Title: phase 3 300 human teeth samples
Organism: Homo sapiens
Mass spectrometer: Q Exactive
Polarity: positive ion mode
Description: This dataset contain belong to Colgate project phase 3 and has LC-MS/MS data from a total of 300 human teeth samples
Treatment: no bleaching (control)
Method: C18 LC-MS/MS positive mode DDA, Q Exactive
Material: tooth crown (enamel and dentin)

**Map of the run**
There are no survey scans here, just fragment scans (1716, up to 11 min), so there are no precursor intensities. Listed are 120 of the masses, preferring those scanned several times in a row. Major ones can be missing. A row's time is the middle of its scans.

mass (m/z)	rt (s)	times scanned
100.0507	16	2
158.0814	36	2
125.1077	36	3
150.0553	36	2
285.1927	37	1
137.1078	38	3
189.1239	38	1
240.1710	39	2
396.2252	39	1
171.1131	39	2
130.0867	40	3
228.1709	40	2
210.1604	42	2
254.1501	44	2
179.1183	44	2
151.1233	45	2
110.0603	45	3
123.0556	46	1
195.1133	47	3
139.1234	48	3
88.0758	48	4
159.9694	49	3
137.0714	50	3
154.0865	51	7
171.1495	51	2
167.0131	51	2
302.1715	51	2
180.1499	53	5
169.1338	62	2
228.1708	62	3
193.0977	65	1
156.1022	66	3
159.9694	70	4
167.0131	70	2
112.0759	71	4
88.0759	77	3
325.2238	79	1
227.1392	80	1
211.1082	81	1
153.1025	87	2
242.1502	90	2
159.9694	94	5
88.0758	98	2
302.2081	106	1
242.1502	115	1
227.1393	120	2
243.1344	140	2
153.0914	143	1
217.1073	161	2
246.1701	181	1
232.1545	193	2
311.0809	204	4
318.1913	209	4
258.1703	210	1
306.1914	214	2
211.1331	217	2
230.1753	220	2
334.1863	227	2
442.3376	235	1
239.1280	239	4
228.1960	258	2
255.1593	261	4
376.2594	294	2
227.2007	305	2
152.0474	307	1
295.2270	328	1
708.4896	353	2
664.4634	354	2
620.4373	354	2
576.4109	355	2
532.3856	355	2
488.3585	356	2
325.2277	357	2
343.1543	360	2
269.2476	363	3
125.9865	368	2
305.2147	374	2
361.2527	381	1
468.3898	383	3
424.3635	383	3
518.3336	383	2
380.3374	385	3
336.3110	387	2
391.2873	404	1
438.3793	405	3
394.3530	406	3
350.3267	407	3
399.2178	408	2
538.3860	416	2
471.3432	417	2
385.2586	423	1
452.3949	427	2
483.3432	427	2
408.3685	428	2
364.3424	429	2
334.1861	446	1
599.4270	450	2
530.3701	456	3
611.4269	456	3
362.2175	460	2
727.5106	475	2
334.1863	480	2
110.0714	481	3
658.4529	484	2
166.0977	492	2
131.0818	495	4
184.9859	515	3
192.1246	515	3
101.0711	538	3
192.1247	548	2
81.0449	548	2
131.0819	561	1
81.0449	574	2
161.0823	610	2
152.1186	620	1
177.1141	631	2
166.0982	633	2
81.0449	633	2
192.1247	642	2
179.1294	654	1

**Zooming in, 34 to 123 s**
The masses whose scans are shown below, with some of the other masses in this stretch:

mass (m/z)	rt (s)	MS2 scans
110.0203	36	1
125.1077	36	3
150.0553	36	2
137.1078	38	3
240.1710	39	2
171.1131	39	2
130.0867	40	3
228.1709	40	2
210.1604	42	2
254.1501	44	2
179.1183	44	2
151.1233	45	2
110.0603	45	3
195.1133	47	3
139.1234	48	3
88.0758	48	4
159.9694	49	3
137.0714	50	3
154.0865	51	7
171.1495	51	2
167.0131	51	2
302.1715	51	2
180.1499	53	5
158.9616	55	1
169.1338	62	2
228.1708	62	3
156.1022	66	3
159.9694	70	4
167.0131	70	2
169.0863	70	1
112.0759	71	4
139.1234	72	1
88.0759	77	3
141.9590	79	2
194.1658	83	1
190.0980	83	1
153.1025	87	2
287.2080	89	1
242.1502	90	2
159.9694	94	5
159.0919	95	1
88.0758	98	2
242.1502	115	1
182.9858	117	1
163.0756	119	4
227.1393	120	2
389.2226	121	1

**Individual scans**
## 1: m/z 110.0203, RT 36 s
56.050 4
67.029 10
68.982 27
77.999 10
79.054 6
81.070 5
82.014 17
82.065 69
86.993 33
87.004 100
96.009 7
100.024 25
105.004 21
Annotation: Likely inorganic or metal-containing ion. This scan alone may not settle the call.

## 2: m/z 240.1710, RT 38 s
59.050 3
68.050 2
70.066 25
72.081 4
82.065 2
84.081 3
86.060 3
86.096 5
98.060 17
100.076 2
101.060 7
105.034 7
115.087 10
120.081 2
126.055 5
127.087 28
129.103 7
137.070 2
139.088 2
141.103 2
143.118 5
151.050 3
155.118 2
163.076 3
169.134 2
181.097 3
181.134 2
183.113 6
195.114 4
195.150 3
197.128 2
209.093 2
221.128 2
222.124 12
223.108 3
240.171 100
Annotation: Best ion formula, uncertain: C12H22N3O2+.
Peaks:
  59.050 C3H7O+
  68.050 C4H6N+
  70.066 C4H8N+
  72.081 C4H10N+
  82.065 C5H8N+
  84.081 C5H10N+
  86.060 C4H8NO+
  86.096 C5H12N+
  98.060 C5H8NO+
  100.076 C5H10NO+
  101.060 C5H9O2+
  105.034 C7H5O+
  115.087 C5H11N2O+
  120.081 C8H10N+
  126.055 C6H8NO2+
  127.087 C6H11N2O+
  129.103 C6H13N2O+
  137.070 C7H9N2O+
  139.088 C7H11N2O+
  141.103 C7H13N2O+ loss of C5H9NO
  143.118 C7H15N2O+ loss of C5H7NO
  155.118 C8H15N2O+ loss of C4H7NO
  169.134 C9H17N2O+ loss of C3H5NO
  181.097 C9H13N2O2+ loss of C3H9N
  181.134 C10H17N2O+ loss of C2H5NO
  183.113 C9H15N2O2+ loss of C3H7N
  195.114 C10H15N2O2+ loss of C2H7N
  195.150 C11H19N2O+ loss of CH3NO
  197.128 C10H17N2O2+ loss of C2H5N
  240.171 C12H22N3O2+ precursor

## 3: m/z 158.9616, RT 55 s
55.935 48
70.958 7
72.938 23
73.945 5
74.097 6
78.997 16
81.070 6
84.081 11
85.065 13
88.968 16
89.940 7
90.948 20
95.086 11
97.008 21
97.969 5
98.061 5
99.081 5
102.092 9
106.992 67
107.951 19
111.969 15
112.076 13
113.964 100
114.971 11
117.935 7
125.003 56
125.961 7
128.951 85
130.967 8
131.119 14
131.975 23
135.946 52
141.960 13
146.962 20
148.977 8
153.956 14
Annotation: Likely salt cluster ion.

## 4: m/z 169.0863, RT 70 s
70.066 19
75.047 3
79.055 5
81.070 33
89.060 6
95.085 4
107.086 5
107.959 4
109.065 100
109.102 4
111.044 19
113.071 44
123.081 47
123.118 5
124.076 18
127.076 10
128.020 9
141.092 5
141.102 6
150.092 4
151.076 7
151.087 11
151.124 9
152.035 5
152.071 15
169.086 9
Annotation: Precursor loses C2H2O to 127.076, CH2O2 to 123.081, C2H4O2 to 109.065. Fragments with one fitting formula: 141.092 C8H13O2+, 127.076 C7H11O2+, 124.076 C7H10NO+, 123.081 C8H11O+, 113.071 C5H9N2O+, 111.044 C6H7O2+, 109.065 C7H9O+, 107.086 C8H11+, 89.060 C4H9O2+, 81.070 C6H9+, 79.055 C6H7+. No confident formula. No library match.

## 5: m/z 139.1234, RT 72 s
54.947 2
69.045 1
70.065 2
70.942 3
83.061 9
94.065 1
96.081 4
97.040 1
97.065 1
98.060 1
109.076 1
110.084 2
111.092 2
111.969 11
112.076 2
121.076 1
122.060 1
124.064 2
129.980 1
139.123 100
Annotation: Ion formula C8H15N2+; adduct and structure open. This scan alone may not settle the call.

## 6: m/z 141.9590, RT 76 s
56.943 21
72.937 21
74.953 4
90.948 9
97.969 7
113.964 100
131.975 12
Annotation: Likely inorganic or metal-containing ion.

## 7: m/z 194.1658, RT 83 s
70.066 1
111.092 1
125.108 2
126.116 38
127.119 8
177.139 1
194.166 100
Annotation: Best ion formula, uncertain: C11H20N3+. This spectrum alone may not be enough to confirm it.
Peaks:
  125.108 C7H13N2+ loss of C4H7N
  194.166 C11H20N3+ precursor

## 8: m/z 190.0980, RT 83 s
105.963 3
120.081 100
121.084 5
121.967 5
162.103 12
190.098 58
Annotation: Ion formula C10H12N3O+; adduct and structure open. This scan alone may not settle the call.
Peaks:
  120.081 C8H10N+ loss of C2H2N2O
  162.103 C9H12N3+ loss of CO
  190.098 C10H12N3O+ precursor

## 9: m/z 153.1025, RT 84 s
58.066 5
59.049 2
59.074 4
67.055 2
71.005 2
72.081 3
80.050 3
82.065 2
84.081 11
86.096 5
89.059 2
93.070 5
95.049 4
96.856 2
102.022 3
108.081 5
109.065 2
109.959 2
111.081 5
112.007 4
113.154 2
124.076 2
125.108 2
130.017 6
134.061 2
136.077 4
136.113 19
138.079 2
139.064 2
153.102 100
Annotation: Ion C8H13N2O+, likely [M+H]+ of C8H12N2O; structure open.
Peaks:
  58.066 C3H8N+ loss of C5H5NO
  59.049 C3H7O+ loss of C5H6N2
  67.055 C5H7+ loss of C3H6N2O
  72.081 C4H10N+ loss of C4H3NO
  80.050 C5H6N+ loss of C3H7NO
  82.065 C5H8N+ loss of C3H5NO
  84.081 C5H10N+ loss of C3H3NO
  86.096 C5H12N+ loss of C3HNO
  93.070 C7H9+ loss of CH4N2O
  95.049 C6H7O+ loss of C2H6N2
  108.081 C7H10N+ loss of CH3NO
  109.065 C7H9O+ loss of CH4N2
  111.081 C7H11O+ loss of CH2N2
  124.076 C7H10NO+ loss of CH3N
  125.108 C7H13N2+ loss of CO
  136.077 C8H10NO+ loss of NH3
  138.079 C7H10N2O+•
  153.102 C8H13N2O+ precursor

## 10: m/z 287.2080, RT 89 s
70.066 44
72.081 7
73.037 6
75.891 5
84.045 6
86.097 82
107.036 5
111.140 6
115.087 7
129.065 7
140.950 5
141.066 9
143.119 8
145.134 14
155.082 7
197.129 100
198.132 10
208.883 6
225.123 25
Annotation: Tentative formulas, best first: C13H27N4O3+, score 0.63. If right, neutral C13H26N4O3, [M+H]+. Assuming C13H27N4O3+: peaks explained: 197.129 C10H17N2O2+, 155.082 C7H11N2O2+, 145.134 C7H17N2O+, 143.119 C7H15N2O+, 141.066 C6H9N2O2+, 129.065 C5H9N2O2+, 115.087 C5H11N2O+, 86.097 C5H12N+, 84.045 C4H6NO+, 72.081 C4H10N+, 70.066 C4H8N+. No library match.

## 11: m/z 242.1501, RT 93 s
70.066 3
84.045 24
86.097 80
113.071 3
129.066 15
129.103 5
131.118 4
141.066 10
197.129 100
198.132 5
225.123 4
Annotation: [M+H]+ of C11H19N3O3; a weak lead is CC(C)CC1NC(=O)C(CCC(N)=O)NC1=O or something close to it. Likely class: Carboxylic acids and derivatives.
Peaks:
  84.045 C4H6NO+
  86.097 C5H12N+
  129.066 C5H9N2O2+
  129.103 C6H13N2O+
  131.118 C6H15N2O+
  141.066 C6H9N2O2+
  197.129 C10H17N2O2+ loss of CH3NO

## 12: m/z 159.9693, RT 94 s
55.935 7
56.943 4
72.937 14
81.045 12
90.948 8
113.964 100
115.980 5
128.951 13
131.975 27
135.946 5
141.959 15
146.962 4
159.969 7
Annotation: Likely inorganic or metal-containing ion.

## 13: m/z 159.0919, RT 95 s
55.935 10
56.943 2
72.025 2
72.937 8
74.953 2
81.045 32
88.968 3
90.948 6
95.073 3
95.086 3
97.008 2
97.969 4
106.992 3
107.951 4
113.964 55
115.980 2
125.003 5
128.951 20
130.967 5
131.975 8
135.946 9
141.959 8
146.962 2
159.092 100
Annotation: Ion C10H11N2+, likely [M+H]+ of C10H10N2; structure open.

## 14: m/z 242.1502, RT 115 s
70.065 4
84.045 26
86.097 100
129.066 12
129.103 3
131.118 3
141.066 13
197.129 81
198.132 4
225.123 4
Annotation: [M+H]+ of C11H19N3O3; a weak lead is CC(C)CC1NC(=O)C(CCC(N)=O)NC1=O or something close to it. Likely class: Carboxylic acids and derivatives.
Peaks:
  84.045 C4H6NO+
  86.097 C5H12N+
  129.066 C5H9N2O2+
  141.066 C6H9N2O2+
  197.129 C10H17N2O2+ loss of CH3NO
  225.123 C11H17N2O3+ loss of NH3

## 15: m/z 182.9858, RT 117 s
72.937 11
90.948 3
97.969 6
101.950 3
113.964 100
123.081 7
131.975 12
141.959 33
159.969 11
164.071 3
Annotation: Likely inorganic or metal-containing ion.

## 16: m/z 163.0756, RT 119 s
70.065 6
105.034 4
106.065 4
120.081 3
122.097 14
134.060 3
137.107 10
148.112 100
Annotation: Best ion formula, uncertain: C10H11O2+. This ion alone may not settle the call. Much of the strong signal is not assigned to this ion.

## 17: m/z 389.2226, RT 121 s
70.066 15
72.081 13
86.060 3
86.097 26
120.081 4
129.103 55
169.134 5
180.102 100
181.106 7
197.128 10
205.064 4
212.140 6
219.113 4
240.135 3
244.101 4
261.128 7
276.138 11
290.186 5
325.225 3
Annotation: Tentative formulas, best first: C25H29N2O2+, score 0.57. If right, neutral C25H28N2O2, [M+H]+. Assuming C25H29N2O2+: fragment formulas: 261.128 C19H17O+, 197.128 C10H17N2O2+, 180.102 C10H14NO2+, 169.134 C9H17N2O+, 129.103 C6H13N2O+, 86.097 C5H12N+, 72.081 C4H10N+, 70.066 C4H8N+. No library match.

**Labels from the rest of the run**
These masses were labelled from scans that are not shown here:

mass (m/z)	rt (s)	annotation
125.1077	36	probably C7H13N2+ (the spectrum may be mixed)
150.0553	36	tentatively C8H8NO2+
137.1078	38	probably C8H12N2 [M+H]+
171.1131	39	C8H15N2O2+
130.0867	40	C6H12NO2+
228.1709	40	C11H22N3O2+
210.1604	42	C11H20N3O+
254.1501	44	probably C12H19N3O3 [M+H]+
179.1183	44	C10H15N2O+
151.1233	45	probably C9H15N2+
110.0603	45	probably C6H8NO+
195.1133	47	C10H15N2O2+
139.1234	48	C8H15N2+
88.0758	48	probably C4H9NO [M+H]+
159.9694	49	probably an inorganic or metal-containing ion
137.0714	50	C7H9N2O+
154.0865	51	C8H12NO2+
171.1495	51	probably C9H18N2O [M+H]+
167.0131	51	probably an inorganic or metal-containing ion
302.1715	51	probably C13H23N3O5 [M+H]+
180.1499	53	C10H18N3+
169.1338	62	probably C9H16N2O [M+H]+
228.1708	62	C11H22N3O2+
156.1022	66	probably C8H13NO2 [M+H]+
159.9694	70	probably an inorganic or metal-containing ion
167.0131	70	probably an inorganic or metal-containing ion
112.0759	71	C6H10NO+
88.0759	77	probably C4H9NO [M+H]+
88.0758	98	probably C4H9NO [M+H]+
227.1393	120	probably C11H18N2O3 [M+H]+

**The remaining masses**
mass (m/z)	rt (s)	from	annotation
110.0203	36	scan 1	probably an inorganic or metal-containing ion
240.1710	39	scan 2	tentatively C12H22N3O2+
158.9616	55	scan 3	probably a salt cluster ion
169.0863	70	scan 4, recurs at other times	unknown (perhaps background, or a peak's tail)
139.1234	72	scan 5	probably C8H15N2+
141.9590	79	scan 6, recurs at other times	probably an inorganic or metal-containing ion (perhaps background, or a peak's tail)
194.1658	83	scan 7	tentatively C11H20N3+
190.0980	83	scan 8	probably C10H12N3O+
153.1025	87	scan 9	probably C8H12N2O [M+H]+
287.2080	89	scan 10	unknown
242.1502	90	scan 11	tentatively CC(C)CC1NC(=O)C(CCC(N)=O)NC1=O or an isomer, C11H19N3O3 [M+H]+
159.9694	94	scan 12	probably an inorganic or metal-containing ion
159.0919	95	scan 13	probably C10H10N2 [M+H]+
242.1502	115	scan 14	tentatively CC(C)CC1NC(=O)C(CCC(N)=O)NC1=O or an isomer, C11H19N3O3 [M+H]+
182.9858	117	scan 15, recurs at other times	probably an inorganic or metal-containing ion (perhaps background, or a peak's tail)
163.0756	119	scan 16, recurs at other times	tentatively C10H11O2+ (the spectrum may be mixed) (perhaps background, or a peak's tail)
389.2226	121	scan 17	unknown